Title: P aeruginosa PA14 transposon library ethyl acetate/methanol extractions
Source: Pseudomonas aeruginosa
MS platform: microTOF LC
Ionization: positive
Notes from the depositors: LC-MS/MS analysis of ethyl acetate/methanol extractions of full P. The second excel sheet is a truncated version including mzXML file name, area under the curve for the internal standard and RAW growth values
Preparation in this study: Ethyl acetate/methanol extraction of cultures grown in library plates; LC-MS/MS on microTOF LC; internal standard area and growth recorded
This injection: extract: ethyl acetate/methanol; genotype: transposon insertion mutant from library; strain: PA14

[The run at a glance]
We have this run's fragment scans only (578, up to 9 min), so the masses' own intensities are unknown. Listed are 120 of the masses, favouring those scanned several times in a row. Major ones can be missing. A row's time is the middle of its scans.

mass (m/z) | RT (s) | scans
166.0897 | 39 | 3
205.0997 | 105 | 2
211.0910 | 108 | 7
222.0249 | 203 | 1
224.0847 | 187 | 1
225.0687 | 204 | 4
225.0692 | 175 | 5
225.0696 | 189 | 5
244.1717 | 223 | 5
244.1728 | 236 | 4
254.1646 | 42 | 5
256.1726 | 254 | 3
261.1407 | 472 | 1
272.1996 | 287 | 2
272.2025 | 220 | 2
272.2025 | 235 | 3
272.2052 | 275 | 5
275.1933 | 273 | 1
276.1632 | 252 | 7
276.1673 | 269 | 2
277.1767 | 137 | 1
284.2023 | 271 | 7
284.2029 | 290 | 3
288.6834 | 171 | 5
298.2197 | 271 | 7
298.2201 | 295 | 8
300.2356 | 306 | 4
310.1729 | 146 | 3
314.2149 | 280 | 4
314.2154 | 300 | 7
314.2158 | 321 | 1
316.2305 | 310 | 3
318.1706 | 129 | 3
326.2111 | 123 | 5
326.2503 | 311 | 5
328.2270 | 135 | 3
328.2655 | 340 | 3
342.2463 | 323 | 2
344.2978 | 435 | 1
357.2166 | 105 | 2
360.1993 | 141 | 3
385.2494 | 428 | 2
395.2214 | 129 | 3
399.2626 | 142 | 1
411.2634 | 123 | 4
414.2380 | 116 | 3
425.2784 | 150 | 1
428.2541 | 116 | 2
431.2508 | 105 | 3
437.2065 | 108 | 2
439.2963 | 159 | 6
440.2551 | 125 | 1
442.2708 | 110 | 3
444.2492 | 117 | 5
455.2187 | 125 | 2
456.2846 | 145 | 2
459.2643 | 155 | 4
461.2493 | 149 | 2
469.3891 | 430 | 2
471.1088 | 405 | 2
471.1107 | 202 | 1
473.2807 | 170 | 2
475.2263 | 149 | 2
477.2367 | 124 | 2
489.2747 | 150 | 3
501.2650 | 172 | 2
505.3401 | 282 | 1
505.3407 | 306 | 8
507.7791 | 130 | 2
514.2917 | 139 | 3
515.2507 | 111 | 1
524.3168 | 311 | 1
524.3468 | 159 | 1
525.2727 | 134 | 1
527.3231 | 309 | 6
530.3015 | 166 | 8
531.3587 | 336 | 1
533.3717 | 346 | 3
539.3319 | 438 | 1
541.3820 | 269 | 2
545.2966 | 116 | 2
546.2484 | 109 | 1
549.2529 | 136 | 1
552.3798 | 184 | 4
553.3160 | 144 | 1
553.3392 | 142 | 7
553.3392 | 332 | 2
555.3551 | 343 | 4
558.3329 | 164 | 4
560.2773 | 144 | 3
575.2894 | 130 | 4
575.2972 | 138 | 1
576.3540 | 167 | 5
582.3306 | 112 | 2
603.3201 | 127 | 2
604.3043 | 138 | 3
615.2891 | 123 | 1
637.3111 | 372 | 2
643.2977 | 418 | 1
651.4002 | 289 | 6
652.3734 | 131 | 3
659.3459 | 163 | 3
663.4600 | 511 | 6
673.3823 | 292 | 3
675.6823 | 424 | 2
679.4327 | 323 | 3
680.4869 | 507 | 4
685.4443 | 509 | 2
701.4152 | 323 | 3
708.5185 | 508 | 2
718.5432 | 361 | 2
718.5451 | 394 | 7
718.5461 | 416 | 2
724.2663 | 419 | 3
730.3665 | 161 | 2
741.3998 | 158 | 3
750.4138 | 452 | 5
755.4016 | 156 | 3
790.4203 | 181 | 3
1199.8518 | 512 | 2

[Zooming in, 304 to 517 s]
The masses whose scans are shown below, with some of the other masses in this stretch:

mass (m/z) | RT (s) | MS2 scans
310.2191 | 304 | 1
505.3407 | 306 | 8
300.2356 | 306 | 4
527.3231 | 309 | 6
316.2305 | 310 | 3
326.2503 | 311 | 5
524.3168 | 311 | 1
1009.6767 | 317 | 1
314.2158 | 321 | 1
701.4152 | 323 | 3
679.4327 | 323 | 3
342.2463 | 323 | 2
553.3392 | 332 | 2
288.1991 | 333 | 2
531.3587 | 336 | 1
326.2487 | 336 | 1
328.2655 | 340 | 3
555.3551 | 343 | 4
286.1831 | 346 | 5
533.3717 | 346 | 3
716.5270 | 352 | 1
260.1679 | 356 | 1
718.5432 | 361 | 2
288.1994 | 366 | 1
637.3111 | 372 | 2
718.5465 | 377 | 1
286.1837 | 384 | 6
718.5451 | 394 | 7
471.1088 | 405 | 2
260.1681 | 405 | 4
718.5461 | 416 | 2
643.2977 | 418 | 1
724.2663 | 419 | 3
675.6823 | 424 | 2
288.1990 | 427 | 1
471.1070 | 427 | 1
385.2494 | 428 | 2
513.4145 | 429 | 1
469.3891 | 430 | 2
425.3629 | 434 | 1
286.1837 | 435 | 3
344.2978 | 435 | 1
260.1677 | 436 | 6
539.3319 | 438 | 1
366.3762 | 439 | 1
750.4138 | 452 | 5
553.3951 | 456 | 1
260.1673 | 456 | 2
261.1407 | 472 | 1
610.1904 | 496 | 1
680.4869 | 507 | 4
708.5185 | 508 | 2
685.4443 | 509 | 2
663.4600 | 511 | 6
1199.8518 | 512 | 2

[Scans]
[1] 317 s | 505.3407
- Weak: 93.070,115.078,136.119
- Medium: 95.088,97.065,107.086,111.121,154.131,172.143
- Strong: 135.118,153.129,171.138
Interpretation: Likely Rha-C10-C10, CCCCCCCC(CC(=O)O)OC(=O)CC(CCCCCCC)OC1OC(C)C(O)C(O)C1O or a close isomer (C26H48O9, [M+H]+). Confidence 0.80.
Peaks: 171.138 = C10H19O2+ | 153.129 = C10H17O+ | 135.118 = C10H15+ | 107.086 = C8H11+ | 97.065 = C6H9O+

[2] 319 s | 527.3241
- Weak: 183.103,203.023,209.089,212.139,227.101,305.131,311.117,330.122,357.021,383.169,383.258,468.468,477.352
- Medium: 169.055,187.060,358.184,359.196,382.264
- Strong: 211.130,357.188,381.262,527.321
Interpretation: Comes out with scan 1, and together they fit one molecule, C26H48O9, as [M+H]+ there and [M+Na]+ here. Likely Rha-C10-C10, CCCCCCCC(CC(=O)O)OC(=O)CC(CCCCCCC)OC1OC(C)C(O)C(O)C1O or a close isomer (C26H48O9, [M+Na]+). Confidence 0.76. Likely class: Fatty Acyls.
Peaks: 527.321 = C26H48NaO9+ (precursor) | 383.169 = C17H28NaO8+ | 381.262 = C20H38NaO5+ | 211.130 = C10H20NaO3+ | 183.103 = C10H15O3+

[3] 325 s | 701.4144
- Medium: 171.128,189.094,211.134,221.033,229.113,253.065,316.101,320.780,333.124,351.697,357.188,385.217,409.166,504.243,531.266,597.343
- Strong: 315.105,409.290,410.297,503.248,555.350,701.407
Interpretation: Likely formula C34H62O13 ([M+Na]+, ion C34H62NaO13+). Confidence 0.92.
Peaks: 701.407 = C34H62NaO13+ (precursor) | 555.350 = C28H52NaO9+ | 211.134 = C12H19O3+

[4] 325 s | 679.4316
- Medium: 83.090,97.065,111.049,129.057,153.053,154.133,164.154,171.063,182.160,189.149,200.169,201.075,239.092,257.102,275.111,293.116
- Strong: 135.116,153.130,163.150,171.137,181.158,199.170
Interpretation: Elutes with scan 3, and the two masses fit one molecule, C34H62O13, as [M+Na]+ there and [M+H]+ here. [M+H]+ of C34H62O13; a weak lead is CCCCCCCCCC(CC(=O)OC(CCCCCCC)CC(=O)O)OC1OC(C)C(O)C(O)C1OC1OC(C)C(O)C(O)C1O or something close to it. Confidence 0.52.
Peaks: 293.116 = C19H17O3+ | 275.111 = C12H19O7+ | 257.102 = C12H17O6+ | 239.092 = C12H15O5+ | 201.075 = C9H13O5+ | 199.170 = C12H23O2+ | 189.149 = C10H21O3+ | 181.158 = C12H21O+ | 171.137 = C10H19O2+ | 171.063 = C8H11O4+ | 153.053 = C8H9O3+ | 135.116 = C10H15+ | 97.065 = C6H9O+
Possible structures for C34H62O13 [M+H]+ (probability): CCCCCCCCCC(CC(=O)OC(CCCCCCC)CC(=O)O)OC1OC(C)C(O)C(O)C1OC1OC(C)C(O)C(O)C1O, p=0.17 | CCCCCCCCCC(CC(=O)O)OC(=O)CC(CCCCCCC)OC1OC(C)C(O)C(O)C1OC1OC(C)C(O)C(O)C1O, p=0.14 | not listed, p=0.69

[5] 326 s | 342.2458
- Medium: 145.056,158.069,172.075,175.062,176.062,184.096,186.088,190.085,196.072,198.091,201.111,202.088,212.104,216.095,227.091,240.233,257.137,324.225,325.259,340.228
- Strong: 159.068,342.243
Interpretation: Best ion formula, uncertain: C22H32NO2+. A better scan would help confirm this.

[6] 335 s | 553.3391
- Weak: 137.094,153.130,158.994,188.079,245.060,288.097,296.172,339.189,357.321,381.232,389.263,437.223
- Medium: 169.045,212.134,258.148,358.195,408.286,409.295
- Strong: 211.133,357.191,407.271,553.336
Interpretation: Likely formula C28H50O9 ([M+Na]+, ion C28H50NaO9+). Confidence 0.94.
Peaks: 553.336 = C28H50NaO9+ (precursor) | 389.263 = C22H38NaO4+ | 137.094 = C7H14NaO+
Possible structures for C28H50O9 [M+Na]+ (probability): CCCCCCC=CCC(CC(=O)OC(CCCCCCC)CC(=O)O)OC1OC(C)C(O)C(O)C1O, p=0.12 | CCCCCCCC=CC(CC(=O)O)OC(=O)CC(CCCCCCC)OC1OC(C)C(O)C(O)C1O (in silico), p=0.11 | not listed, p=0.77

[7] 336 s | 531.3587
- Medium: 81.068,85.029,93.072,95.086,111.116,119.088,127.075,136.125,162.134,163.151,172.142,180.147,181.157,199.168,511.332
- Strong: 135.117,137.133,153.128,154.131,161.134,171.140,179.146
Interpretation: Comes out with scan 6, and the two masses fit one molecule, C28H50O9, as [M+Na]+ there and [M+H]+ here. The ion is then C28H51O9+.
Peaks: 199.168 = C12H23O2+ | 181.157 = C12H21O+ | 171.140 = C10H19O2+ | 161.134 = C12H17+ | 153.128 = C10H17O+ | 137.133 = C10H17+ | 135.117 = C10H15+ | 127.075 = C7H11O2+ | 111.116 = C8H15+ | 95.086 = C7H11+ | 85.029 = C4H5O2+ | 81.068 = C6H9+

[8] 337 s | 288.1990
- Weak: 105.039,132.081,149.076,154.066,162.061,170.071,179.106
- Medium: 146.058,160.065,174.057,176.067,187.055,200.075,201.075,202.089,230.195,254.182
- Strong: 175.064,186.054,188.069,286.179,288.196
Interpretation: Probably not a sample metabolite as such: calcium adduct ion, CaC17H30N+. Confidence 0.56.

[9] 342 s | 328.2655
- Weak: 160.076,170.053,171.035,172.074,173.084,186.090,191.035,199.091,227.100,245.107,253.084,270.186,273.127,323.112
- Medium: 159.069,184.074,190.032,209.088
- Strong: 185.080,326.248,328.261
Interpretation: The ion is C22H34NO+.

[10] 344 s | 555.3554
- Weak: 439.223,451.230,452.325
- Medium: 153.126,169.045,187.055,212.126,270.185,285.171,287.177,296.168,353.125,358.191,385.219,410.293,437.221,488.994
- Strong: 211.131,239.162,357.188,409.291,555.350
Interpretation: [M+Na]+ of C28H52O9; a weak lead is CCCCCCCCCC(CC(=O)O)OC(=O)CC(CCCCCCC)OC1OC(C)C(O)C(O)C1O or something close to it. Confidence 0.51.
Peaks: 555.350 = C28H52NaO9+ (precursor) | 409.291 = C22H42NaO5+ | 285.171 = C15H25O5+ | 169.045 = C6H10NaO4+
Possible structures for C28H52O9 [M+Na]+ (probability): CCCCCCCCCC(CC(=O)O)OC(=O)CC(CCCCCCC)OC1OC(C)C(O)C(O)C1O, p=0.40 | CCCCCCCCCC(CC(=O)OC(CCCCCCC)CC(=O)O)OC1OC(C)C(O)C(O)C1O, p=0.15 | not listed, p=0.45

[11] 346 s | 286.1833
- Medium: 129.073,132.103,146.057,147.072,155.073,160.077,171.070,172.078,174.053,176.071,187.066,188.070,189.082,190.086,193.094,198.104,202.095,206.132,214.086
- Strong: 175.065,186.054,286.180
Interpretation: Best ion formula, uncertain: C18H24NO2+. A better scan would help confirm this. Confidence 0.59.
Peaks: 286.180 = C18H24NO2+ (precursor) | 214.086 = C13H12NO2+ loss of C5H12 | 190.086 = C11H12NO2+ loss of C7H12 | 188.070 = C11H10NO2+ loss of C7H14 | 186.054 = C11H8NO2+ | 174.053 = C10H8NO2+ | 160.077 = C10H10NO+ | 132.103 = C6H14NO2+

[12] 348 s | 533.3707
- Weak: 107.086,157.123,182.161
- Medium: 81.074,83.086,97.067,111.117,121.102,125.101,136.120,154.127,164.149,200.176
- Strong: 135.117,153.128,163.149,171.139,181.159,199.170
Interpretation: Appears at about the same time as scan 10, and the two masses fit one molecule, C28H52O9, as [M+Na]+ there and [M+H]+ here. From this scan alone: [M+H]+ of C28H52O9; a weak lead is CCCCCCCCCC(CC(=O)OC(CCCCCCC)CC(=O)O)OC1OC(C)C(O)C(O)C1O or something close to it. Confidence 0.52.
Peaks: 199.170 = C12H23O2+ | 181.159 = C12H21O+ | 171.139 = C10H19O2+ | 163.149 = C12H19+ | 153.128 = C10H17O+ | 135.117 = C10H15+ | 121.102 = C9H13+ | 111.117 = C8H15+ | 107.086 = C8H11+ | 97.067 = C6H9O+ | 83.086 = C6H11+
Possible structures for C28H52O9 [M+H]+ (probability): CCCCCCCCCC(CC(=O)OC(CCCCCCC)CC(=O)O)OC1OC(C)C(O)C(O)C1O, p=0.26 | CCCCCCCCCC(CC(=O)O)OC(=O)CC(CCCCCCC)OC1OC(C)C(O)C(O)C1O, p=0.18 | not listed, p=0.56

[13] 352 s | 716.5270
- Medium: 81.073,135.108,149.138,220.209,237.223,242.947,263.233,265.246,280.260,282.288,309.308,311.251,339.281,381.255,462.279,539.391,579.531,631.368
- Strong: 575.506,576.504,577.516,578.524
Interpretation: Likely formula C39H74NO8P ([M+H]+, ion C39H75NO8P+). Confidence 0.84.
Peaks: 575.506 = C37H67O4+ | 280.260 = C18H34NO+ | 237.223 = C16H29O+

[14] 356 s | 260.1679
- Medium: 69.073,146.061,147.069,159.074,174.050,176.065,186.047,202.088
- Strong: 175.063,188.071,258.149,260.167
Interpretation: [M+H]+ of C16H21NO2; best candidate, uncertain: 2-heptyl-3-hydroxy-4(1H)-Quinolone, CCCCCCCc1nc2ccccc2c(O)c1O. Confidence 0.52.
Peaks: 260.167 = C16H22NO2+ (precursor) | 202.088 = C12H12NO2+ loss of C4H10 | 188.071 = C11H10NO2+ loss of C5H12 | 146.061 = C9H8NO+
Possible structures for C16H21NO2 [M+H]+ (probability): 2-heptyl-3-hydroxy-4(1H)-Quinolone, CCCCCCCc1nc2ccccc2c(O)c1O, p=0.52 | not listed, p=0.48

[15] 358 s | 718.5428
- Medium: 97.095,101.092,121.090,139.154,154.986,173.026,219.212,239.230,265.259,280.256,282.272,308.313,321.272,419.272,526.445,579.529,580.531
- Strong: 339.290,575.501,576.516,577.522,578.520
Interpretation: Likely formula C39H76NO8P ([M+H]+, ion C39H77NO8P+). Confidence 0.74.
Peaks: 580.531 = C36H70NO4+ | 577.522 = C37H69O4+ | 526.445 = C31H60NO5+ | 339.290 = C21H39O3+ | 219.212 = C16H27+

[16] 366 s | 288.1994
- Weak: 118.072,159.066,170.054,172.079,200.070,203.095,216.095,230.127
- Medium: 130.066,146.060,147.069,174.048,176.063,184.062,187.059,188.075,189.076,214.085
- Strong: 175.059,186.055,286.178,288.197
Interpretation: Probably not a sample metabolite as such: calcium adduct ion, CaC17H30N+. Confidence 0.56.

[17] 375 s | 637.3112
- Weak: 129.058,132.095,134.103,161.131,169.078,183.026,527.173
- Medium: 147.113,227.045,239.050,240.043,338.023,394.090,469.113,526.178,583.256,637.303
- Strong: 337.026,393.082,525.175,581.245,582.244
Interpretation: Best ion formula, uncertain: C33H51O8P2+. Confidence 0.58.
Peaks: 637.303 = C33H51O8P2+ (precursor) | 583.256 = C29H45O8P2+ loss of C4H6 | 581.245 = C29H43O8P2+ loss of C4H8 | 525.175 = C25H35O8P2+ | 469.113 = C21H27O8P2+ | 393.082 = C15H23O8P2+ | 227.045 = C10H12O4P+ | 161.131 = C12H17+
Possible structures for C33H50O8P2 [M+H]+ (probability): CC(C)(C)c1ccc(OP2(=O)OCC3(CO2)COP(=O)(Oc2ccc(C(C)(C)C)cc2C(C)(C)C)OC3)c(C(C)(C)C)c1, p=0.47 | not listed, p=0.53

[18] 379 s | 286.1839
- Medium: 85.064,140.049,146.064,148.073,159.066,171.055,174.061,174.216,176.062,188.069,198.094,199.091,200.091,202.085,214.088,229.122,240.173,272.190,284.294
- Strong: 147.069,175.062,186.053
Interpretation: Best ion formula, uncertain: C18H24NO2+. A better scan would help confirm this. Confidence 0.80.
Peaks: 240.173 = C17H22N+ loss of CH2O2 | 229.122 = C15H17O2+ loss of C3H7N | 214.088 = C13H12NO2+ loss of C5H12 | 202.085 = C12H12NO2+ loss of C6H12 | 188.069 = C11H10NO2+ loss of C7H14 | 186.053 = C11H8NO2+ | 140.049 = C10H6N+ | 85.064 = C5H9O+

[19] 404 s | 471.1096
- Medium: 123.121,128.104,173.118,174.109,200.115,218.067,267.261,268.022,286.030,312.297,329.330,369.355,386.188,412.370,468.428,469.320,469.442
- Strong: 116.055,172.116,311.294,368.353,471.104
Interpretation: Best ion formula, uncertain: C26H16N4NaO4+. This ion alone may not settle the call.

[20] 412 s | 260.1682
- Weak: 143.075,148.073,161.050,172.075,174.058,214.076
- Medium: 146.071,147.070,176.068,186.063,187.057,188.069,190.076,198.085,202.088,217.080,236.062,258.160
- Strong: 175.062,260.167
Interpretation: [M+H]+ of C16H21NO2; best candidate, uncertain: 2-heptyl-3-hydroxy-4(1H)-Quinolone, CCCCCCCc1nc2ccccc2c(O)c1O. Confidence 0.65.
Peaks: 202.088 = C12H12NO2+ loss of C4H10 | 188.069 = C11H10NO2+ loss of C5H12 | 172.075 = C11H10NO+ loss of C5H12O
Possible structures for C16H21NO2 [M+H]+ (probability): 2-heptyl-3-hydroxy-4(1H)-Quinolone, CCCCCCCc1nc2ccccc2c(O)c1O, p=0.65 | not listed, p=0.35

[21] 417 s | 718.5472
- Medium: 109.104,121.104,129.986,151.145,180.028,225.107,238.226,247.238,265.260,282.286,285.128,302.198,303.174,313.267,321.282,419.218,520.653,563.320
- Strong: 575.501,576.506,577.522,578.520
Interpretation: Likely formula C39H76NO8P ([M+H]+, ion C39H77NO8P+). A better scan would help confirm this. Confidence 0.72.
Peaks: 577.522 = C37H69O4+ | 576.506 = C33H71NO4P+ | 419.218 = C20H36O7P+ | 321.282 = C21H37O2+ | 302.198 = C15H28NO5+ | 180.028 = C8H6NO4+

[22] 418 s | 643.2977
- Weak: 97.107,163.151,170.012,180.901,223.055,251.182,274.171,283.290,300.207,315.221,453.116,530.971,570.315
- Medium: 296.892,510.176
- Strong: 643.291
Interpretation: Best ion formula, uncertain: C33H50NaO7P2+. This ion alone may not settle the call.

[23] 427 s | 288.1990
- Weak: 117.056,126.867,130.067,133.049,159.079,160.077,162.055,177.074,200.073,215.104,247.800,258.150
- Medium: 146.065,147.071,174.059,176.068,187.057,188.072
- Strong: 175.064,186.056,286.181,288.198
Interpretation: Probably not a sample metabolite as such: calcium adduct ion, CaC17H30N+. Confidence 0.56.

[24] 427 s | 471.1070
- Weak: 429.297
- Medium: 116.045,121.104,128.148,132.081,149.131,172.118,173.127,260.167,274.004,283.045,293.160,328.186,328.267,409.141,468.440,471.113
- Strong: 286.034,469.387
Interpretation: The ion is C26H16N4NaO4+. This ion alone may not settle the call. Some main peaks are unassigned, so the spectrum may be mixed.

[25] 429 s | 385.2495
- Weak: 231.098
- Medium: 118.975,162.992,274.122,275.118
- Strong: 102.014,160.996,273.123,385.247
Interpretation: Likely formula C19H36N4S2 ([M+H]+, ion C19H37N4S2+). Confidence 0.71.
Peaks: 385.247 = C19H37N4S2+ (precursor) | 273.123 = C11H21N4S2+
Possible structures for C19H36N4S2 [M+H]+ (probability): 6-(dioctylamino)-1H-1,3,5-triazine-2,4-dithione, CCCCCCCCN(CCCCCCCC)c1nc(=S)[nH]c(=S)[nH]1, p=0.10 | 6-[bis(2-ethylhexyl)amino]-1H-1,3,5-triazine-2,4-dithione, CCCCC(CC)CN(CC(CC)CCCC)c1nc(=S)[nH]c(=S)[nH]1, p=0.06 | not listed, p=0.84

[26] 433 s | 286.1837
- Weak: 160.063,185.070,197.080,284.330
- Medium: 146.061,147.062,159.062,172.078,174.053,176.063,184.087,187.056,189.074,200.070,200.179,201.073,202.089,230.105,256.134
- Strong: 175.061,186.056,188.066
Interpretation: Probably not a sample metabolite as such: calcium adduct ion, CaC15H29NNa+. Confidence 0.79.

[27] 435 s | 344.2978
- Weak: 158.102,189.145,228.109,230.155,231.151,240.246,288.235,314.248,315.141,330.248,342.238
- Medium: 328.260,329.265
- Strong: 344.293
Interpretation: Best ion formula, uncertain: C23H38NO+. A better scan would help confirm this. Confidence 0.71.
Peaks: 344.293 = C23H38NO+ (precursor) | 328.260 = C22H34NO+ loss of CH4 | 314.248 = C21H32NO+ loss of C2H6 | 288.235 = C19H30NO+ loss of C4H8 | 230.155 = C15H20NO+

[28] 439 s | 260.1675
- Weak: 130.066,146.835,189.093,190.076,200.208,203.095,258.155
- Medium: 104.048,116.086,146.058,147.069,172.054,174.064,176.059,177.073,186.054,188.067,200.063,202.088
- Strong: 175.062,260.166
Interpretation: [M+H]+ of C16H21NO2; a weak lead is 2-heptyl-3-hydroxy-4(1H)-Quinolone, CCCCCCCc1nc2ccccc2c(O)c1O or something close to it. Confidence 0.50.
Peaks: 260.166 = C16H22NO2+ (precursor) | 202.088 = C12H12NO2+ loss of C4H10 | 189.093 = C12H13O2+ loss of C4H9N | 146.058 = C9H8NO+ | 130.066 = C9H8N+ | 104.048 = C7H6N+
Possible structures for C16H21NO2 [M+H]+ (probability): 2-heptyl-3-hydroxy-4(1H)-Quinolone, CCCCCCCc1nc2ccccc2c(O)c1O, p=0.44 | not listed, p=0.56

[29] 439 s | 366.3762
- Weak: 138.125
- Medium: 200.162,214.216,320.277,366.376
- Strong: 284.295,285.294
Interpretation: Likely N-cyclohexyloctadecanamide, CCCCCCCCCCCCCCCCCC(=O)NC1CCCCC1 or a close isomer (C24H47NO, [M+H]+). Confidence 0.76.
Peaks: 366.376 = C24H48NO+ (precursor) | 284.295 = C18H38NO+ loss of C6H10 | 214.216 = C13H28NO+

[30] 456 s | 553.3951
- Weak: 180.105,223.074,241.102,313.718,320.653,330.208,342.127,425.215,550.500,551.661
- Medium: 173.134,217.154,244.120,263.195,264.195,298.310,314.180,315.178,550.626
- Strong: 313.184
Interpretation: Best ion formula, uncertain: C30H58NaO5S+. A better scan would help confirm this. Confidence 0.68.
Peaks: 263.195 = C15H28NaO2+ | 217.154 = C13H22NaO+
Possible structures for C30H58O5S [M+Na]+ (probability): Didodecyl 3,3'-sulphinylbispropionate, CCCCCCCCCCCCOC(=O)CC[S+]([O-])CCC(=O)OCCCCCCCCCCCC, p=0.24 | not listed, p=0.76

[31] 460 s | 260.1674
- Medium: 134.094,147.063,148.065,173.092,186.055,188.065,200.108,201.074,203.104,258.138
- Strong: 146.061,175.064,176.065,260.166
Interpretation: Best ion formula, uncertain: C16H22NO2+. A better scan would help confirm this.

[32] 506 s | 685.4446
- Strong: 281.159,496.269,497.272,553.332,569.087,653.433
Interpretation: Best ion formula, uncertain: C42H63NaO4P+. This ion alone may not settle the call.

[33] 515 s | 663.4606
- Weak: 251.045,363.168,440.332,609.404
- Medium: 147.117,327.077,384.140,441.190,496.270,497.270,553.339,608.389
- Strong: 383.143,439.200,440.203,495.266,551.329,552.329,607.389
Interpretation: Likely Tris(2,4-di-tert-butylphenyl)phosphate, CC(C)(C)c1ccc(OP(=O)(Oc2ccc(C(C)(C)C)cc2C(C)(C)C)Oc2ccc(C(C)(C)C)cc2C(C)(C)C)c(C(C)(C)C)c1 (C42H63O4P, [M+H]+). Confidence 0.83.
Peaks: 607.389 = C38H56O4P+ loss of C4H8 | 553.339 = C34H50O4P+ | 551.329 = C34H48O4P+ | 495.266 = C30H40O4P+ | 439.200 = C26H32O4P+ | 383.143 = C22H24O4P+ | 363.168 = C20H28O4P+ | 147.117 = C11H15+
Possible structures for C42H63O4P [M+H]+ (probability): Tris(2,4-di-tert-butylphenyl)phosphate, CC(C)(C)c1ccc(OP(=O)(Oc2ccc(C(C)(C)C)cc2C(C)(C)C)Oc2ccc(C(C)(C)C)cc2C(C)(C)C)c(C(C)(C)C)c1, p=0.83 | not listed, p=0.17

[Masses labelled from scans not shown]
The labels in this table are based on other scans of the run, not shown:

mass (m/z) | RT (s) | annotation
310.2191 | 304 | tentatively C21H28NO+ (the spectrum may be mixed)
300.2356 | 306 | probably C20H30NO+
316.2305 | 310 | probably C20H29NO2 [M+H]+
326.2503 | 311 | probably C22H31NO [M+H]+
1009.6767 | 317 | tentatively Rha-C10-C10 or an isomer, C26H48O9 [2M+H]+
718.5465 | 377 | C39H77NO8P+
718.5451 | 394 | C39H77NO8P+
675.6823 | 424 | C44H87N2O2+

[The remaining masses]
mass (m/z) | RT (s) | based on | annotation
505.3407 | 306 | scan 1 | likely Rha-C10-C10 or an isomer, C26H48O9 [M+H]+
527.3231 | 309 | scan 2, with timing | probably [M+Na]+ of the molecule that gives 505.3407 (likely Rha-C10-C10 or an isomer)
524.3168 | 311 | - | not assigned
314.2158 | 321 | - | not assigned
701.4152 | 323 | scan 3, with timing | probably [M+Na]+ of the molecule that gives 679.4327 (C34H62O13)
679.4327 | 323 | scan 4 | tentatively CCCCCCCCCC(CC(=O)OC(CCCCCCC)CC(=O)O)OC1OC(C)C(O)C(O)C1OC1OC(C)C(O)C(O)C1O or an isomer, C34H62O13 [M+H]+
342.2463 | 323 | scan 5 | tentatively C22H32NO2+
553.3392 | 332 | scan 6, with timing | probably [M+Na]+ of the molecule that gives 531.3587 (C28H50O9)
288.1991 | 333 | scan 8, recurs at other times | probably a calcium adduct ion (perhaps background, or a peak's tail)
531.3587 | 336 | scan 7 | probably C28H50O9 [M+H]+
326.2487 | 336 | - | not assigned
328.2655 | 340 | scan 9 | probably C22H34NO+
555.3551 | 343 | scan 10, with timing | tentatively CCCCCCCCCC(CC(=O)O)OC(=O)CC(CCCCCCC)OC1OC(C)C(O)C(O)C1O or an isomer, C28H52O9 [M+Na]+, though it may just be [M+Na]+ of the molecule that gives 533.3717 (C28H52O9)
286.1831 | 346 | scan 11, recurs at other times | tentatively C18H24NO2+ (perhaps background, or a peak's tail)
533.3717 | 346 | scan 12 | tentatively CCCCCCCCCC(CC(=O)OC(CCCCCCC)CC(=O)O)OC1OC(C)C(O)C(O)C1O or an isomer, C28H52O9 [M+H]+
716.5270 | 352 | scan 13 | probably C39H74NO8P [M+H]+
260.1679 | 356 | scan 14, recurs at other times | tentatively 2-heptyl-3-hydroxy-4(1H)-Quinolone, C16H21NO2 [M+H]+ (perhaps background, or a peak's tail)
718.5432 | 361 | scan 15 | probably C39H76NO8P [M+H]+
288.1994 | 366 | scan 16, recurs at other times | probably a calcium adduct ion (perhaps background, or a peak's tail)
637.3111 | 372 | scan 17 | tentatively C33H51O8P2+
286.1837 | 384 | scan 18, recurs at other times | tentatively C18H24NO2+ (perhaps background, or a peak's tail)
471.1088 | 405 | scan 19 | tentatively C26H16N4NaO4+
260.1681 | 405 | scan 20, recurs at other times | tentatively 2-heptyl-3-hydroxy-4(1H)-Quinolone, C16H21NO2 [M+H]+ (perhaps background, or a peak's tail)
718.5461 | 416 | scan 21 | probably C39H76NO8P [M+H]+
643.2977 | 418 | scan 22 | tentatively C33H50NaO7P2+
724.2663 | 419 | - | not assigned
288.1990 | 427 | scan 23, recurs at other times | probably a calcium adduct ion (perhaps background, or a peak's tail)
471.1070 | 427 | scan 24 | probably C26H16N4NaO4+ (the spectrum may be mixed)
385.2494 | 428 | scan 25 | probably C19H36N4S2 [M+H]+
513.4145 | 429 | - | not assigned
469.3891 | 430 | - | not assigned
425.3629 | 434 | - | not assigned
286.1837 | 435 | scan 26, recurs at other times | probably a calcium adduct ion (perhaps background, or a peak's tail)
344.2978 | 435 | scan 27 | tentatively C23H38NO+
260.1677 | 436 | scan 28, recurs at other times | tentatively 2-heptyl-3-hydroxy-4(1H)-Quinolone or an isomer, C16H21NO2 [M+H]+ (perhaps background, or a peak's tail)
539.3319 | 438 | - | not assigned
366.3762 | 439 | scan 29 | likely N-cyclohexyloctadecanamide or an isomer, C24H47NO [M+H]+, usually a lab contaminant
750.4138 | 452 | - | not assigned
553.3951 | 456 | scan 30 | tentatively C30H58NaO5S+
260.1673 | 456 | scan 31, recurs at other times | tentatively C16H22NO2+ (perhaps background, or a peak's tail)
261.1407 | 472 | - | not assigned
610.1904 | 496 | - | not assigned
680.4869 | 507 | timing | probably [M+NH4]+ of the molecule that gives 663.4600 (likely Tris(2,4-di-tert-butylphenyl)phosphate), usually a lab contaminant
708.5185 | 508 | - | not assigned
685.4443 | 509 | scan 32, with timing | probably [M+Na]+ of the molecule that gives 663.4600 (likely Tris(2,4-di-tert-butylphenyl)phosphate), usually a lab contaminant
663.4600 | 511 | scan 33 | likely Tris(2,4-di-tert-butylphenyl)phosphate, C42H63O4P [M+H]+, usually a lab contaminant
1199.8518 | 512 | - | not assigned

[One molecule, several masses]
- At 306 s, 2 masses probably come from one molecule, likely Rha-C10-C10 or an isomer (C26H48O9): 505.3407 [M+H]+ and 527.3231 [M+Na]+.
- At 323 s, 2 masses probably come from one molecule, tentatively CCCCCCCCCC(CC(=O)OC(CCCCCCC)CC(=O)O)OC1OC(C)C(O)C(O)C1OC1OC(C)C(O)C(O)C1O or an isomer (C34H62O13): 679.4327 [M+H]+ and 701.4152 [M+Na]+.
- At 336 s, 2 masses probably come from one molecule, C28H50O9: 531.3587 [M+H]+ and 553.3392 [M+Na]+.
- At 511 s, 3 masses probably come from one molecule, likely Tris(2,4-di-tert-butylphenyl)phosphate (C42H63O4P), usually a lab contaminant: 663.4600 [M+H]+, 685.4443 [M+Na]+ and 680.4869 [M+NH4]+.